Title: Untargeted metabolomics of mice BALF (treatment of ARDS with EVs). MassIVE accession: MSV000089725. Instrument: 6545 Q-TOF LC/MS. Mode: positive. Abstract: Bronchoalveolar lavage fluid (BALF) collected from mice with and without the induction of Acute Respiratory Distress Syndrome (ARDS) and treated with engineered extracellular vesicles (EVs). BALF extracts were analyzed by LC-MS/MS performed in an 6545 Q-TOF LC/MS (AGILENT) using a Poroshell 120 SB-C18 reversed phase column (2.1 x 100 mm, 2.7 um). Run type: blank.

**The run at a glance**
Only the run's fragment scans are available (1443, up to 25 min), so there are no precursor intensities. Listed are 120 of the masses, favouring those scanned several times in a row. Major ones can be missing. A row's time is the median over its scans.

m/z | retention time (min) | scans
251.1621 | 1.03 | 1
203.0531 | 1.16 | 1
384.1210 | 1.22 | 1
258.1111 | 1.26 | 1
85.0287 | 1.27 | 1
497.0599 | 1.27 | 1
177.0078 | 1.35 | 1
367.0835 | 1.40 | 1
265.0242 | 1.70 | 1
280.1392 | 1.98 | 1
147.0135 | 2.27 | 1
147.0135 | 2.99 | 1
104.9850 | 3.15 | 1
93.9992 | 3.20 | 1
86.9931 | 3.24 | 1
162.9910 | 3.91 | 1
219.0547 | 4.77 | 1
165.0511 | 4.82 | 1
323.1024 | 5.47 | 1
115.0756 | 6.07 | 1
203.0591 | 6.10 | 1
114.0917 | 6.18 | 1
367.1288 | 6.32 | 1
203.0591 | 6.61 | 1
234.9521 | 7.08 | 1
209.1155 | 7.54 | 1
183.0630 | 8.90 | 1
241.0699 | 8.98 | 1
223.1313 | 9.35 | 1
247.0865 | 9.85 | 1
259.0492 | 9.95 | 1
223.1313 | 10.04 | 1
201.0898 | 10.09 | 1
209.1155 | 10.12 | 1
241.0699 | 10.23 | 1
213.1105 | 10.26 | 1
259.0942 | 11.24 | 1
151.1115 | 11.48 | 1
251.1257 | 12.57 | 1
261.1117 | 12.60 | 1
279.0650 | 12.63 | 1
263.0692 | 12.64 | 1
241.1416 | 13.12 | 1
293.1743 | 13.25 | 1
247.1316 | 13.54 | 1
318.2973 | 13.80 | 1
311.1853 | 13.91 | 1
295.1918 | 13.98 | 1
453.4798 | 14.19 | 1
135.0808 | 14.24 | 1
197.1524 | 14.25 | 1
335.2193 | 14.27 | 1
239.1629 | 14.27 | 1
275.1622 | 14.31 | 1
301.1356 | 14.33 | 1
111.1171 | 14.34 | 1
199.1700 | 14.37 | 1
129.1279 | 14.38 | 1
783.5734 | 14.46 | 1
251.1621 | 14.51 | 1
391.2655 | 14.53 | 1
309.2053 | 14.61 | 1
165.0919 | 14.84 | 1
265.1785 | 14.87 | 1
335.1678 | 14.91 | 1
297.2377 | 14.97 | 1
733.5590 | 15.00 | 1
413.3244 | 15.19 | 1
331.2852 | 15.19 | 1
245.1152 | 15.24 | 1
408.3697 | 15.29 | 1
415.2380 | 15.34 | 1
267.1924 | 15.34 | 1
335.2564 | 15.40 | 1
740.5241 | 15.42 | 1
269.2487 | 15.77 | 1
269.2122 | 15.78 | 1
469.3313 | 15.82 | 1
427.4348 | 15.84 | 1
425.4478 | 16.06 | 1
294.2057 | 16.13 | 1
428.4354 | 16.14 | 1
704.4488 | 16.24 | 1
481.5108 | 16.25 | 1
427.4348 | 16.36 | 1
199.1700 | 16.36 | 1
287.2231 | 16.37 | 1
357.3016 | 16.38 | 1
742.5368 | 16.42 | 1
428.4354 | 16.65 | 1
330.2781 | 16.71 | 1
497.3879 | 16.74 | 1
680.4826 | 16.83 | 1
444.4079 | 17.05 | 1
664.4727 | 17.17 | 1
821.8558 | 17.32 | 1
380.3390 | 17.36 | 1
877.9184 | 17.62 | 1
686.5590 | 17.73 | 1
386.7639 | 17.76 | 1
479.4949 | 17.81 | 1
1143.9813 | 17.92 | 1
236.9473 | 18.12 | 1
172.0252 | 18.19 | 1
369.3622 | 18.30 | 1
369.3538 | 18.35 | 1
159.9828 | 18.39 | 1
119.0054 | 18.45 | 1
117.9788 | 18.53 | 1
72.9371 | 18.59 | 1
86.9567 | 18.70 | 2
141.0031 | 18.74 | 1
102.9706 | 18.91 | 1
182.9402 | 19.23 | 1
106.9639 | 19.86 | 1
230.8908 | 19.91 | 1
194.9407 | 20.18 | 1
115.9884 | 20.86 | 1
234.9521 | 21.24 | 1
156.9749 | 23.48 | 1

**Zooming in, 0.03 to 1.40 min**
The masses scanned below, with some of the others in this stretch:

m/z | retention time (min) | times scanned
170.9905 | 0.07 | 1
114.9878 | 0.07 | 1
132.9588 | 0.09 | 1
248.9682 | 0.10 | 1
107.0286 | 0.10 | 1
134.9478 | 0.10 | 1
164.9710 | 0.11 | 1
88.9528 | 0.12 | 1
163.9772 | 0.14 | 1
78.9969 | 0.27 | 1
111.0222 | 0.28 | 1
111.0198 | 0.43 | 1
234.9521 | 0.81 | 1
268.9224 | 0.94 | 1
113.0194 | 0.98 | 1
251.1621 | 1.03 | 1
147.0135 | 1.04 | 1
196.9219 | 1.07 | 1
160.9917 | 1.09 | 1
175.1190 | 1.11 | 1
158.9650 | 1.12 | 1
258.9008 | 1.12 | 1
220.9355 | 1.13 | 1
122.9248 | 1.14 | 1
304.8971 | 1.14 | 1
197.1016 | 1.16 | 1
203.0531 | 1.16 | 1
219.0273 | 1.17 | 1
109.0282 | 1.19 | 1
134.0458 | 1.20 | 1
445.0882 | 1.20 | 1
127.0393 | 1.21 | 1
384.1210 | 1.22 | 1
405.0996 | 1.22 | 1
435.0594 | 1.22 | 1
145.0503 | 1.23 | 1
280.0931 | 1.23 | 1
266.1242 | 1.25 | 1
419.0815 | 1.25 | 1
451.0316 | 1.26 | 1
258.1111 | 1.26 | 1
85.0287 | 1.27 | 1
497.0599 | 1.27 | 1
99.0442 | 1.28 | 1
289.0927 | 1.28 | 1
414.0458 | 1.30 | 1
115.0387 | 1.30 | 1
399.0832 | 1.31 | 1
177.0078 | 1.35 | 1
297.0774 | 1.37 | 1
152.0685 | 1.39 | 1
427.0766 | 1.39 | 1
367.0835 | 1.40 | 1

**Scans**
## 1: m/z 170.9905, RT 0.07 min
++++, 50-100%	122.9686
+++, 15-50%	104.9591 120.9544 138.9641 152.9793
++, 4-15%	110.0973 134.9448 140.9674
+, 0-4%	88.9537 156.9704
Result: Likely inorganic or metal-containing ion.

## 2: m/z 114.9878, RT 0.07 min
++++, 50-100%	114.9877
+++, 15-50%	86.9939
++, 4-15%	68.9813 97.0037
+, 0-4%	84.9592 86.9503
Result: Likely inorganic or metal-containing ion. A better scan would help confirm this.

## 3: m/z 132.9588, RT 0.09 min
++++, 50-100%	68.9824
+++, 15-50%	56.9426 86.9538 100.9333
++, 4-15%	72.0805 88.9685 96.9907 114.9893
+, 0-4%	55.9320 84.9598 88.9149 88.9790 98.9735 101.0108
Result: Likely inorganic or metal-containing ion.

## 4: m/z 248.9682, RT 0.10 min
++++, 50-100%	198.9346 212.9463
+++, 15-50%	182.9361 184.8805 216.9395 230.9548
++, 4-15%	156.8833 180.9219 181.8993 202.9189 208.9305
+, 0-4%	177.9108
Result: Likely inorganic or metal-containing ion.

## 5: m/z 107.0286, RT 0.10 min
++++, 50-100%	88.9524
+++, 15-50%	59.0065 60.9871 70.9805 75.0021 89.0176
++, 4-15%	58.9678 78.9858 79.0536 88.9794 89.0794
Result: Losses from the precursor: H2O to 89.0176, CH4O to 75.0021, C2H6O to 60.9871. No formula scored well. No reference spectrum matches.

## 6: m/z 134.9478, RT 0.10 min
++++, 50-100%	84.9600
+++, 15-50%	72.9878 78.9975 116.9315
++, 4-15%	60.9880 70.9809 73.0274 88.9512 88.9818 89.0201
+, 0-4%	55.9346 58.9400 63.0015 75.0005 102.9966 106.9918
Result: Likely inorganic or metal-containing ion.

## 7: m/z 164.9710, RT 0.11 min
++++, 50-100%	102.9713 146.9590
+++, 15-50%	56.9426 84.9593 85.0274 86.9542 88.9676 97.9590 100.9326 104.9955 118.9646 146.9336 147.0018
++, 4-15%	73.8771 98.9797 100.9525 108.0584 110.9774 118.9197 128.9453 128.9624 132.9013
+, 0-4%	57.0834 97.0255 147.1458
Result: Likely inorganic or metal-containing ion.

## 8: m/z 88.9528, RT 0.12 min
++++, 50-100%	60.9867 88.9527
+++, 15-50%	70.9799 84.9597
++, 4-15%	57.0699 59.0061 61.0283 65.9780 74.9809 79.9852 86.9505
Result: Likely inorganic or metal-containing ion.

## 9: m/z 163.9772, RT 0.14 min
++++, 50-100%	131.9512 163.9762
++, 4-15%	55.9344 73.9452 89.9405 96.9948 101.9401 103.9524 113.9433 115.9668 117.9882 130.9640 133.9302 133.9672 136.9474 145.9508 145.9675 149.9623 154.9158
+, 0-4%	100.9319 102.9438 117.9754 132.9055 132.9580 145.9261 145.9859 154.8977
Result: Likely inorganic or metal-containing ion.

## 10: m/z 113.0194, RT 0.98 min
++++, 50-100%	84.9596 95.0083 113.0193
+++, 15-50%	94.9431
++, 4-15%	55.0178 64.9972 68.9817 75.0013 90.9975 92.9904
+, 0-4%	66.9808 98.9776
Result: Losses from the precursor: H2O to 95.0083. No formula scored well. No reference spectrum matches.

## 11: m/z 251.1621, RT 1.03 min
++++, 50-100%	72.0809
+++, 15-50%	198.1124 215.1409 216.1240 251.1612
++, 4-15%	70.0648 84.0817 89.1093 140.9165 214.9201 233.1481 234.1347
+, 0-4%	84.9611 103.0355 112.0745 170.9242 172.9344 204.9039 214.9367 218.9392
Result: Likely formula C10H22N2O5 ([M+H]+, ion C10H23N2O5+).
Annotated peaks: 70.0648 = C4H8N+; 72.0809 = C4H10N+; 84.0817 = C5H10N+; 198.1124 = C10H16NO3+ loss of 2 H2O + NH3; 215.1409 = C10H19N2O3+ loss of 2 H2O; 216.1240 = C10H18NO4+ loss of H2O + NH3; 233.1481 = C10H21N2O4+ loss of H2O; 234.1347 = C10H20NO5+ loss of NH3; 251.1612 = C10H23N2O5+ precursor
Possible structures for C10H22N2O5 [M+H]+ (probability): 5% NCCCCNCC(=O)C(O)C(O)C(O)CO (in silico); 4% NCCCCNC1C(O)OC(CO)C(O)C1O (in silico); 4% NCCCCNCC1(O)OC(CO)C(O)C1O (in silico); 3% NCCCCNC(C=O)C(O)C(O)C(O)CO (in silico); 84% not listed

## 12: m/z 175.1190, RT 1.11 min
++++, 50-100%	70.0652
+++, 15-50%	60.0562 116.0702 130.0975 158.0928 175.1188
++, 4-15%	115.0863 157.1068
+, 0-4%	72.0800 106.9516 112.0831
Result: Level 2: Arginine | C6H14N4O2 | [M+H]+ | NC(=N)NCCCC(N)C(=O)O A positional isomer or stereoisomer could give the same spectrum.
Annotated peaks: 70.0652 = C4H8N+; 72.0800 = C4H10N+; 115.0863 = C5H11N2O+ loss of CH4N2O; 116.0702 = C5H10NO2+ loss of CH5N3; 130.0975 = C5H12N3O+ loss of CH3NO; 158.0928 = C6H12N3O2+ loss of NH3; 175.1188 = C6H15N4O2+ precursor

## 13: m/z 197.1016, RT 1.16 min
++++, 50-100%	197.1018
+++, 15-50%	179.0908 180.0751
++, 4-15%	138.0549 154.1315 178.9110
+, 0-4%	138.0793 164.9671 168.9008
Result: Elutes with scan 12, and together they fit one molecule, C6H14N4O2, as [M+H]+ there and [M+Na]+ here. Likely Arginine, NC(N)=NCCCC(N)C(=O)O (C6H14N4O2, [M+Na]+). This ion alone may not settle the call.
Annotated peaks: 179.0908 = C6H12N4NaO+ loss of H2O; 180.0751 = C6H11N3NaO2+ loss of NH3; 197.1018 = C6H14N4NaO2+ precursor

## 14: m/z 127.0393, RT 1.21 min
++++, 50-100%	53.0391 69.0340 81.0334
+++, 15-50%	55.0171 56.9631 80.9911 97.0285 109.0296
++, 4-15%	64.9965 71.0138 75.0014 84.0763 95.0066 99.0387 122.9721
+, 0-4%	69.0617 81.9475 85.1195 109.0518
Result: Ion formula C6H7O3+; adduct and structure open.
Annotated peaks: 53.0391 = C4H5+ loss of C2H2O3; 55.0171 = C3H3O+ loss of C3H4O2; 69.0340 = C4H5O+ loss of C2H2O2; 71.0138 = C3H3O2+ loss of C3H4O; 81.0334 = C5H5O+ loss of CH2O2; 97.0285 = C5H5O2+ loss of CH2O; 109.0296 = C6H5O2+ loss of H2O

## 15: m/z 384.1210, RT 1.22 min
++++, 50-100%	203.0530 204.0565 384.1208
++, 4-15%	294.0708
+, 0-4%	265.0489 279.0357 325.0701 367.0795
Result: Losses from the precursor: C6H12O6 to 204.0565. Ranked ion formulas (unconfirmed): C19H18N3O6+ 0.69. If right, neutral C19H17N3O6, [M+H]+. Assuming C19H18N3O6+: assigned product ions: 325.0701 C18H13O6+, 294.0708 C12H12N3O6+. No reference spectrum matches.

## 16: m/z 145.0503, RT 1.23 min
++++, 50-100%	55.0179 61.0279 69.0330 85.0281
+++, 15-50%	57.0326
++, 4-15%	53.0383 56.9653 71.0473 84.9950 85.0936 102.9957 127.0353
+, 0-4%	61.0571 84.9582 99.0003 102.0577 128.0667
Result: Ion formula C6H9O4+; adduct and structure open.
Annotated peaks: 53.0383 = C4H5+ loss of C2H4O4; 55.0179 = C3H3O+ loss of C3H6O3; 57.0326 = C3H5O+ loss of C3H4O3; 61.0279 = C2H5O2+ loss of C4H4O2; 69.0330 = C4H5O+ loss of C2H4O3; 85.0281 = C4H5O2+ loss of C2H4O2

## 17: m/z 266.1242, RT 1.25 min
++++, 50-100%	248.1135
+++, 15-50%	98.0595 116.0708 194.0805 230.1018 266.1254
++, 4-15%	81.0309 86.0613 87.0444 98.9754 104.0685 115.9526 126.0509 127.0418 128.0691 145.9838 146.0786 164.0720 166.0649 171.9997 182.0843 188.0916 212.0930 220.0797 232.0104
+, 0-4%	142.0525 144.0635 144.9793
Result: Likely formula C10H19NO7 ([M+H]+, ion C10H20NO7+).
Annotated peaks: 86.0613 = C4H8NO+; 87.0444 = C4H7O2+; 98.0595 = C5H8NO+; 116.0708 = C5H10NO2+; 164.0720 = C9H10NO2+; 188.0916 = C8H14NO4+ loss of C2H6O3; 194.0805 = C10H12NO3+; 212.0930 = C10H14NO4+ loss of 3 H2O; 230.1018 = C10H16NO5+ loss of 2 H2O; 248.1135 = C10H18NO6+ loss of H2O; 266.1254 = C10H20NO7+ precursor
Possible structures for C10H19NO7 [M+H]+ (probability): 30% 1-[(3-carboxypropyl)amino]-1-deoxy-fructofuranose, O=C(O)CCCNCC1(O)OC(CO)C(O)C1O; 9% O=C(O)CCCNCC1(O)OCC(O)C(O)C1O; 6% O=C(O)CCCNC1C(O)OC(CO)C(O)C1O; 4% O=C(O)CCCNCC(=O)C(O)C(O)C(O)CO; 3% O=C(O)CCCNCC1OC(O)(CO)C(O)C1O; 48% not listed

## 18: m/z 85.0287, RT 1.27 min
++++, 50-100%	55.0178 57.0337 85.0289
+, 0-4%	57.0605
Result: Ion formula C4H5O2+; adduct and structure open. May be an in-source fragment.
Annotated peaks: 55.0178 = C3H3O+ loss of CH2O; 57.0337 = C3H5O+ loss of CO; 85.0289 = C4H5O2+ precursor

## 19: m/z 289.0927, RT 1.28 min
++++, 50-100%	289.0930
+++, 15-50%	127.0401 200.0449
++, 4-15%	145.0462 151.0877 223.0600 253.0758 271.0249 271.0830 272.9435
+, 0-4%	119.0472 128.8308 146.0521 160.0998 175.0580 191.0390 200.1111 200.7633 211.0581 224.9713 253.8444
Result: Losses from the precursor: H2O to 271.0830, C6H10O5 to 127.0401. Ranked ion formulas (unconfirmed): C13H13N4O4+ 0.10. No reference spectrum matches.

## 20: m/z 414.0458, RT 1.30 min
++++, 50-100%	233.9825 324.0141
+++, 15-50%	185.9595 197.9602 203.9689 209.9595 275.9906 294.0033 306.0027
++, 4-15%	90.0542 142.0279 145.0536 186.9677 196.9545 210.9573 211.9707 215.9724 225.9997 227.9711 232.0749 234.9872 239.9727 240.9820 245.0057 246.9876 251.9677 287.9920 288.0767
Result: Losses from the precursor: C6H12O6 to 233.9825. No formula scored well. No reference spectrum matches.

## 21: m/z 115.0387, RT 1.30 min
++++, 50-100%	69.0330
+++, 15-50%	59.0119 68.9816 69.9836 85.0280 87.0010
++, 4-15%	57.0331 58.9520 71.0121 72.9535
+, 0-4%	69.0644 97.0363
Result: Likely formula C5H6O3 ([M+H]+, ion C5H7O3+).
Annotated peaks: 57.0331 = C3H5O+ loss of C2H2O2; 59.0119 = C2H3O2+ loss of C3H4O; 69.0330 = C4H5O+ loss of CH2O2; 71.0121 = C3H3O2+ loss of C2H4O; 85.0280 = C4H5O2+ loss of CH2O

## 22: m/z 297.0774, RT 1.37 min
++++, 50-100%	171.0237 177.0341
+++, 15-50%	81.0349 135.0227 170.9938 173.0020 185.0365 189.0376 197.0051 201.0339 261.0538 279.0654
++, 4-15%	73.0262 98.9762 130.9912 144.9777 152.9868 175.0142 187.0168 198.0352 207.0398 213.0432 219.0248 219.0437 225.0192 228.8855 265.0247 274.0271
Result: Ion formula probably C17H13O5+.
Annotated peaks: 81.0349 = C5H5O+; 261.0538 = C17H9O3+ loss of 2 H2O; 279.0654 = C17H11O4+ loss of H2O

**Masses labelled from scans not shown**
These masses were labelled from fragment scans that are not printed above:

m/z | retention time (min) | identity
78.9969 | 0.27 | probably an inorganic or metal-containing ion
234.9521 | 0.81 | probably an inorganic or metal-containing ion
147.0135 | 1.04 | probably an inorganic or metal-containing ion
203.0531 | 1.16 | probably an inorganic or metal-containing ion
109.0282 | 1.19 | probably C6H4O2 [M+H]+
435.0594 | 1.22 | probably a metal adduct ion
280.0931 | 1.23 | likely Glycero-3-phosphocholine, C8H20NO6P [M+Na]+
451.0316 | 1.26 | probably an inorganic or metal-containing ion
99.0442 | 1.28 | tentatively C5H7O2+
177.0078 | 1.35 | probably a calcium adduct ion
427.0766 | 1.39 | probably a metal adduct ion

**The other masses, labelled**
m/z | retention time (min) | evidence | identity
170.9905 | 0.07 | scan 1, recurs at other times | probably an inorganic or metal-containing ion (perhaps background, or a peak's tail)
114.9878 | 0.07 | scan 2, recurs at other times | probably an inorganic or metal-containing ion (perhaps background, or a peak's tail)
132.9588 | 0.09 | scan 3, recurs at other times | probably an inorganic or metal-containing ion (perhaps background, or a peak's tail)
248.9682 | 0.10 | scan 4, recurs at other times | probably an inorganic or metal-containing ion (perhaps background, or a peak's tail)
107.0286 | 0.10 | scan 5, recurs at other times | unknown (perhaps background, or a peak's tail)
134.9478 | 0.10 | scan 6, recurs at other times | probably an inorganic or metal-containing ion (perhaps background, or a peak's tail)
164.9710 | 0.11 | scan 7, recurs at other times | probably an inorganic or metal-containing ion (perhaps background, or a peak's tail)
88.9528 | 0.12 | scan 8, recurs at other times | probably an inorganic or metal-containing ion (perhaps background, or a peak's tail)
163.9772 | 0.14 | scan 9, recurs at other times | probably an inorganic or metal-containing ion (perhaps background, or a peak's tail)
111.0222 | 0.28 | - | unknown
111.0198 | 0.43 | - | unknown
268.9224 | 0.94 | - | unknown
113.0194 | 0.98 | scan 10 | unknown
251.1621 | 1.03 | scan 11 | probably C10H22N2O5 [M+H]+
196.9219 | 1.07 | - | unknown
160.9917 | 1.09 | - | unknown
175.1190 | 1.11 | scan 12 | putatively Arginine, C6H14N4O2 [M+H]+
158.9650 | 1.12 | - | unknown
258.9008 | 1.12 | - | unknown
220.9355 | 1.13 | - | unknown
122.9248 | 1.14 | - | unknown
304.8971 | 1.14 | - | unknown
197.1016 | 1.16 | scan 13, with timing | probably [M+Na]+ of the molecule that gives 175.1190 (putatively Arginine)
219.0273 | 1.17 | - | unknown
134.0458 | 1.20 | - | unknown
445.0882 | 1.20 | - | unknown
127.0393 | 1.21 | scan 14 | C6H7O3+
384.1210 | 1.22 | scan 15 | unknown
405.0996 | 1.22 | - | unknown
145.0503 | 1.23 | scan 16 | C6H9O4+
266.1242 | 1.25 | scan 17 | probably C10H19NO7 [M+H]+
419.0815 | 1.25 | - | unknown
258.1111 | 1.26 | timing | probably [M+H]+ of the molecule that gives 280.0931 (likely Glycero-3-phosphocholine)
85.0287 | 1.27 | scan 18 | C4H5O2+
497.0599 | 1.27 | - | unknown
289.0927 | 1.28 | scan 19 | unknown
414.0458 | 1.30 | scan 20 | unknown
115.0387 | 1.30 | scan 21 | probably C5H6O3 [M+H]+
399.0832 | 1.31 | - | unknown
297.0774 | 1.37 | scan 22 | tentatively C17H13O5+
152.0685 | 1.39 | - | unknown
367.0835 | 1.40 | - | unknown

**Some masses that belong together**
- At 1.11 min, 2 masses probably come from one molecule, putatively Arginine (C6H14N4O2): 175.1190 [M+H]+ and 197.1016 [M+Na]+.
- At 1.23 min, 2 masses probably come from one molecule, likely Glycero-3-phosphocholine (C8H20NO6P): 280.0931 [M+Na]+ and 258.1111 [M+H]+.